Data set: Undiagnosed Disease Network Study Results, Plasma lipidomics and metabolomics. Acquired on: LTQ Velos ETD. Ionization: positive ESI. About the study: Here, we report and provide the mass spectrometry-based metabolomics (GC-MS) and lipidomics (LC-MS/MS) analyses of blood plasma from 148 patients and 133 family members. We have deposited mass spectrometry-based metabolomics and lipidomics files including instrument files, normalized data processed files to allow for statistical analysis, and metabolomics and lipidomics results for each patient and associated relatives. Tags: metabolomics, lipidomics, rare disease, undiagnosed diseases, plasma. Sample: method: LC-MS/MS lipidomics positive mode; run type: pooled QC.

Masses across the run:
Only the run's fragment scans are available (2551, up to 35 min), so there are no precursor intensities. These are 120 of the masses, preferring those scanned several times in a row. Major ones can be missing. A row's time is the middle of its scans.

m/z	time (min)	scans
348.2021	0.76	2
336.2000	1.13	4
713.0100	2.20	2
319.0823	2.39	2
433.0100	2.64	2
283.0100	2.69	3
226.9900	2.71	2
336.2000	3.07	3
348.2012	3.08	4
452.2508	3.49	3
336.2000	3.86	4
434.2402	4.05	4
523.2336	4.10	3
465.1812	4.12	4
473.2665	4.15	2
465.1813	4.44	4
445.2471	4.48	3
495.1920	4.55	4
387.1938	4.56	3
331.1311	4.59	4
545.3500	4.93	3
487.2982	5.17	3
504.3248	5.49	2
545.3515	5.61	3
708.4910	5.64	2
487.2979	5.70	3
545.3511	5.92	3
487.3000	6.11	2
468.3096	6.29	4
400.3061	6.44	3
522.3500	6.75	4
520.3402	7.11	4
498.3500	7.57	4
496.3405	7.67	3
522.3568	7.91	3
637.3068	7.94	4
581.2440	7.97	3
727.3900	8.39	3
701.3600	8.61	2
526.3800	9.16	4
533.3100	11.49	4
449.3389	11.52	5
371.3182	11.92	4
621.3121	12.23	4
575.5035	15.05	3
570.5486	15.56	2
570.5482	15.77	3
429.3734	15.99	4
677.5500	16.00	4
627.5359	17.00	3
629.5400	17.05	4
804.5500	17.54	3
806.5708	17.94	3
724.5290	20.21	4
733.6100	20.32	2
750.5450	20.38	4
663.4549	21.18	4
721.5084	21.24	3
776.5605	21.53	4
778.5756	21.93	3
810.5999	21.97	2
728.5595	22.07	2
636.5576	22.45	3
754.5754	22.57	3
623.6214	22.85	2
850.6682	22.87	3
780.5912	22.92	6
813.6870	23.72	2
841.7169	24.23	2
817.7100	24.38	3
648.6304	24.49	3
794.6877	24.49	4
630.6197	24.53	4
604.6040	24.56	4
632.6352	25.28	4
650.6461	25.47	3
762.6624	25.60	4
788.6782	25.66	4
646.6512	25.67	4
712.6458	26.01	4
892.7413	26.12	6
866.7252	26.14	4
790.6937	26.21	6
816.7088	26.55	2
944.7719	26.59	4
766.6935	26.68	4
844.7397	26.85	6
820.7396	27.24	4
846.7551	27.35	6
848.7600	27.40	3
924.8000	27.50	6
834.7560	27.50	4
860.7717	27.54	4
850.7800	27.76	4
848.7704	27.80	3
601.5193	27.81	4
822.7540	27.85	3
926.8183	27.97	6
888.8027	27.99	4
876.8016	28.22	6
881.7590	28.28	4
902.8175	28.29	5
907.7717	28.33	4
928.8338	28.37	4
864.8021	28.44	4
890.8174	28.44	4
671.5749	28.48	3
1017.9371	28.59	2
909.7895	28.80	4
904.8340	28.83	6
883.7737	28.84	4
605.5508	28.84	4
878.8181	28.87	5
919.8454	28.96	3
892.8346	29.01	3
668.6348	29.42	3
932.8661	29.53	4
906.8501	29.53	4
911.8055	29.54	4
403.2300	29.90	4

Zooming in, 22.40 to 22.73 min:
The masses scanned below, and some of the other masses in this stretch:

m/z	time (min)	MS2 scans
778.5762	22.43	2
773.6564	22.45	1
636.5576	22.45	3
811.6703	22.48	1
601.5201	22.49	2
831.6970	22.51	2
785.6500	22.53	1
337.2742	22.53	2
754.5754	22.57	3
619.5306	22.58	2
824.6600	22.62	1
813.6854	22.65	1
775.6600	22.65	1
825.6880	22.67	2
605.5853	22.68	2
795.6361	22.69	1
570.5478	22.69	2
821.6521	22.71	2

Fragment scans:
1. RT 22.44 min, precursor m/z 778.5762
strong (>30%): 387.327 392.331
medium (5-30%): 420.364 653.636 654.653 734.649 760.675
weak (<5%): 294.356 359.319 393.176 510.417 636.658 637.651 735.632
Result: A weak lead: PE 40:4, C45H82NO8P, [M+H-H2O]+. (p = 0.63).
Peak assignments: m/z 420.364 C30H46N+ | m/z 387.327 C26H43O2+

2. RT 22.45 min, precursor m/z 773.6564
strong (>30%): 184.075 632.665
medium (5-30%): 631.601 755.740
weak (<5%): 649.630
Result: SM 39:1;O2, C44H89N2O6P, [M+H]+; sphingomyelin by its class-specific fragments. Sum composition; the individual chains are not resolved.
Peak assignments: m/z 184.075 C5H15NO4P+

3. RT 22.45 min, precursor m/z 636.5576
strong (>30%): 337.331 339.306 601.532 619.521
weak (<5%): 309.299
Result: Tentative composition C39H74NO5+.

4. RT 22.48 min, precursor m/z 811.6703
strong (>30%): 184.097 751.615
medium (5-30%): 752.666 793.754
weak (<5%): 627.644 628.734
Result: A weak lead: SM 42:3;O2, C47H91N2O6P, [M+H]+. (p = 0.60).
Peak assignments: m/z 751.615 C44H84N2O5P+ (C3H8O lost) | m/z 184.097 C9H14NO3+

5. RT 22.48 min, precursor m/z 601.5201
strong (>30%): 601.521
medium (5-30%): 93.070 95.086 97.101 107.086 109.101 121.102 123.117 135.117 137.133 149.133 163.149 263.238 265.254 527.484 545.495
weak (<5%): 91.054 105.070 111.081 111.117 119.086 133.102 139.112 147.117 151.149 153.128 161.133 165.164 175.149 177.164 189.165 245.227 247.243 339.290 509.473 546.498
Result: Likely formula C39H70O5 ([M+H-H2O]+, ion C39H69O4+). (p = 0.85).
Peak assignments: m/z 601.521 C39H69O4+ (precursor) | m/z 545.495 C36H65O3+ (C3H4O lost) | m/z 527.484 C36H63O2+ (C3H6O2 lost) | m/z 509.473 C36H61O+ (C3H8O3 lost) | m/z 339.290 C21H39O3+ | m/z 265.254 C18H33O+ | m/z 263.238 C18H31O+ | m/z 247.243 C18H31+ | m/z 245.227 C18H29+ | m/z 189.165 C14H21+ | m/z 177.164 C13H21+ | m/z 175.149 C13H19+ | m/z 165.164 C12H21+ | m/z 163.149 C12H19+ | m/z 161.133 C12H17+ | m/z 153.128 C10H17O+ | m/z 151.149 C11H19+ | m/z 149.133 C11H17+ | m/z 147.117 C11H15+ | m/z 139.112 C9H15O+ | m/z 137.133 C10H17+ | m/z 135.117 C10H15+ | m/z 133.102 C10H13+ | m/z 123.117 C9H15+ | m/z 121.102 C9H13+ | m/z 119.086 C9H11+ | m/z 111.117 C8H15+ | m/z 111.081 C7H11O+ | m/z 109.101 C8H13+ | m/z 107.086 C8H11+ | m/z 105.070 C8H9+ | m/z 97.101 C7H13+ | m/z 95.086 C7H11+ | m/z 93.070 C7H9+ | m/z 91.054 C7H7+

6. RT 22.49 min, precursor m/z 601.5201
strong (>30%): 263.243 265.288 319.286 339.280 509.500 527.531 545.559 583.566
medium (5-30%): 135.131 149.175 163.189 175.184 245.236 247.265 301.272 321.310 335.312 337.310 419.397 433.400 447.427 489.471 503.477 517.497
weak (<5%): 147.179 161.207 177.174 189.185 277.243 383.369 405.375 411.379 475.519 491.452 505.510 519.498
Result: Tentative composition C39H69O4+.

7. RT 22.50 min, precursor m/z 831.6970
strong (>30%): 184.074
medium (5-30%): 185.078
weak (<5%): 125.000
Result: Likely formula C47H95N2O7P ([M+H]+, ion C47H96N2O7P+). (p = 0.85).
Peak assignments: m/z 184.074 C5H15NO4P+ | m/z 125.000 C2H6O4P+

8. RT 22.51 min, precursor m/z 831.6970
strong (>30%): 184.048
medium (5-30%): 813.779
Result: Likely formula C47H95N2O7P ([M+H]+, ion C47H96N2O7P+). A better scan would help confirm this. (p = 0.77).
Peak assignments: m/z 184.048 C7H8N2O4+•

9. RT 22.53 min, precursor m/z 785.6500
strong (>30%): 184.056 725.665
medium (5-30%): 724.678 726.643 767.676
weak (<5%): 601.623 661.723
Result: Tentative composition C45H90N2O6P+. Some main peaks are unassigned, so the spectrum may be mixed.

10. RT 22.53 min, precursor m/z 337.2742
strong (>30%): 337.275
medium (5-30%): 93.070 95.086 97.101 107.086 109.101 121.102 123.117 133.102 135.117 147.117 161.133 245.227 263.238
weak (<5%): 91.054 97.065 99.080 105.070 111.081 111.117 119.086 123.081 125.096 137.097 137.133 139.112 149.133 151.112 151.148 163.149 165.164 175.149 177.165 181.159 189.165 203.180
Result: A weak lead: MG 18:2, C21H38O4, [M+H-H2O]+. (p = 0.65).
Peak assignments: m/z 337.275 C21H37O3+ (precursor) | m/z 263.238 C18H31O+ (C3H6O2 lost) | m/z 245.227 C18H29+ (C3H8O3 lost) | m/z 203.180 C15H23+ (C6H14O3 lost) | m/z 189.165 C14H21+ (C7H16O3 lost) | m/z 181.159 C12H21O+ (C9H16O2 lost) | m/z 177.165 C13H21+ (C8H16O3 lost) | m/z 175.149 C13H19+ (C8H18O3 lost) | m/z 165.164 C12H21+ (C9H16O3 lost) | m/z 163.149 C12H19+ (C9H18O3 lost) | m/z 161.133 C12H17+ (C9H20O3 lost) | m/z 151.148 C11H19+ (C10H18O3 lost) | m/z 151.112 C10H15O+ (C11H22O2 lost) | m/z 149.133 C11H17+ (C10H20O3 lost) | m/z 147.117 C11H15+ (C10H22O3 lost) | m/z 139.112 C9H15O+ (C12H22O2 lost) | m/z 137.133 C10H17+ | m/z 137.097 C9H13O+ | m/z 135.117 C10H15+ | m/z 133.102 C10H13+ | m/z 125.096 C8H13O+ | m/z 123.117 C9H15+ | m/z 123.081 C8H11O+ | m/z 121.102 C9H13+ | m/z 119.086 C9H11+ | m/z 111.117 C8H15+ | m/z 111.081 C7H11O+ | m/z 109.101 C8H13+ | m/z 107.086 C8H11+ | m/z 105.070 C8H9+ | m/z 99.080 C6H11O+ | m/z 97.101 C7H13+ | m/z 97.065 C6H9O+ | m/z 95.086 C7H11+ | m/z 93.070 C7H9+ | m/z 91.054 C7H7+

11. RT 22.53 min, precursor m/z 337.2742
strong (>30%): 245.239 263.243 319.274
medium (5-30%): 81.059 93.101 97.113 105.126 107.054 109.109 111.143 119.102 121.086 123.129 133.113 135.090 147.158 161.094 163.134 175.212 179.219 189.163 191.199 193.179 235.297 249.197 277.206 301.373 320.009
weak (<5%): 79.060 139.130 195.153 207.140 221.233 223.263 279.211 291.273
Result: Tentative composition C21H37O3+. Some main peaks are unassigned, so the spectrum may be mixed.

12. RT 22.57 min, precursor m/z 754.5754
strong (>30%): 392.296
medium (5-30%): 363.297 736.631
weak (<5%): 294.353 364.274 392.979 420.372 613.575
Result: Composition C43H81NO7P+; not identified further. A better scan would help confirm this. (p = 0.98).
Peak assignments: m/z 392.296 C27H38NO+

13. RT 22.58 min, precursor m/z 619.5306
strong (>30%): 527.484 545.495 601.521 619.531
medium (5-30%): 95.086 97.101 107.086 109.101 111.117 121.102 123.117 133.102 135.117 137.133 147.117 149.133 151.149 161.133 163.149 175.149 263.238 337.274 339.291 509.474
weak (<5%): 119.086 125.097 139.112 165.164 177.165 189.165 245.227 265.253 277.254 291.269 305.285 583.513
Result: Likely formula C39H70O5 ([M+H]+, ion C39H71O5+). (p = 0.85).
Peak assignments: m/z 619.531 C39H71O5+ (precursor) | m/z 601.521 C39H69O4+ (H2O lost) | m/z 583.513 C39H67O3+ (2 H2O lost) | m/z 545.495 C36H65O3+ (C3H6O2 lost) | m/z 527.484 C36H63O2+ (C3H8O3 lost) | m/z 509.474 C36H61O+ | m/z 339.291 C21H39O3+ | m/z 337.274 C21H37O3+ | m/z 305.285 C21H37O+ | m/z 291.269 C20H35O+ | m/z 277.254 C19H33O+ | m/z 265.253 C18H33O+ | m/z 263.238 C18H31O+ | m/z 245.227 C18H29+ | m/z 189.165 C14H21+ | m/z 177.165 C13H21+ | m/z 175.149 C13H19+ | m/z 165.164 C12H21+ | m/z 163.149 C12H19+ | m/z 161.133 C12H17+ | m/z 151.149 C11H19+ | m/z 149.133 C11H17+ | m/z 147.117 C11H15+ | m/z 139.112 C9H15O+ | m/z 137.133 C10H17+ | m/z 135.117 C10H15+ | m/z 133.102 C10H13+ | m/z 125.097 C8H13O+ | m/z 123.117 C9H15+ | m/z 121.102 C9H13+ | m/z 119.086 C9H11+ | m/z 111.117 C8H15+ | m/z 109.101 C8H13+ | m/z 107.086 C8H11+ | m/z 97.101 C7H13+ | m/z 95.086 C7H11+

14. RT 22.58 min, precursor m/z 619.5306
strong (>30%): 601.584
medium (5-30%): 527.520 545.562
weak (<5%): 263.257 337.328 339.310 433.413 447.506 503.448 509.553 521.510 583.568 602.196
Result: Tentative composition C39H71O5+. A better scan would help confirm this. Some main peaks are unassigned, so the spectrum may be mixed.

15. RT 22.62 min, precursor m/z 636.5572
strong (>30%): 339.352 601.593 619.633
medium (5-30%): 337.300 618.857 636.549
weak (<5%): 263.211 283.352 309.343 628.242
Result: Tentative composition C39H74NO5+. A better scan would help confirm this. Some main peaks are unassigned, so the spectrum may be mixed.

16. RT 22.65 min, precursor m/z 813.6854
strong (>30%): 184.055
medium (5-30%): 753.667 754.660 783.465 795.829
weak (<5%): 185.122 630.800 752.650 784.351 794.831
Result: Tentative composition C47H94N2O6P+. A better scan would help confirm this. Some main peaks are unassigned, so the spectrum may be mixed.

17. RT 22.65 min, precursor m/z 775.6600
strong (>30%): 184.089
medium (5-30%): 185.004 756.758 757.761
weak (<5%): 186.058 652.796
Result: A weak lead: SM 39:1;O2, C44H89N2O6P, [M+H]+. The selected precursor is its M+2 isotope peak. (p = 0.53)

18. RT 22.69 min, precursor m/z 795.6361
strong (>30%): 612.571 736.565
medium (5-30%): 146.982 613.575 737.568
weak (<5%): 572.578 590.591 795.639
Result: Likely formula C44H89N2O6P ([M+Na]+, ion C44H89N2NaO6P+). (p = 0.78). Likely class: Sphingolipids.
Peak assignments: m/z 795.639 C44H89N2NaO6P+ (precursor) | m/z 736.565 C41H80NNaO6P+ (C3H9N lost) | m/z 146.982 C2H5NaO4P+

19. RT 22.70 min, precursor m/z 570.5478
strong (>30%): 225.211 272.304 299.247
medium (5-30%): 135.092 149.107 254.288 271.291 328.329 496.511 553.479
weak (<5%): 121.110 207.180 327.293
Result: Tentative composition C35H72NO4+. A better scan would help confirm this.

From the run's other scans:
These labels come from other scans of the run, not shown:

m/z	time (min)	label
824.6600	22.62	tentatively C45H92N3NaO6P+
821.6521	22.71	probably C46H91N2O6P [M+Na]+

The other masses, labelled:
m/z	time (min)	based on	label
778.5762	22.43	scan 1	tentatively PE 40:4, C45H82NO8P [M+H-H2O]+
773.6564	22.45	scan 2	SM 39:1;O2, C44H89N2O6P [M+H]+
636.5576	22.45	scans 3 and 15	tentatively C39H74NO5+
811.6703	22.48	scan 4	tentatively SM 42:3;O2, C47H91N2O6P [M+H]+
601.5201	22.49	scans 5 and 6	probably C39H70O5 [M+H-H2O]+
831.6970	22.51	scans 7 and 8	probably C47H95N2O7P [M+H]+
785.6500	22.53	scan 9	tentatively C45H90N2O6P+ (the spectrum may be mixed)
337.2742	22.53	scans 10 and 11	tentatively MG 18:2, C21H38O4 [M+H-H2O]+
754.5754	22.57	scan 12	probably C43H81NO7P+
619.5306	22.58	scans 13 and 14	probably C39H70O5 [M+H]+
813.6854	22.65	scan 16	tentatively C47H94N2O6P+ (the spectrum may be mixed)
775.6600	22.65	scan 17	perhaps an isotope peak of C44H90N2O6P+
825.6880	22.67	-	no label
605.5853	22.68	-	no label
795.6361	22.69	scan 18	probably C44H89N2O6P [M+Na]+
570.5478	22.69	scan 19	tentatively C35H72NO4+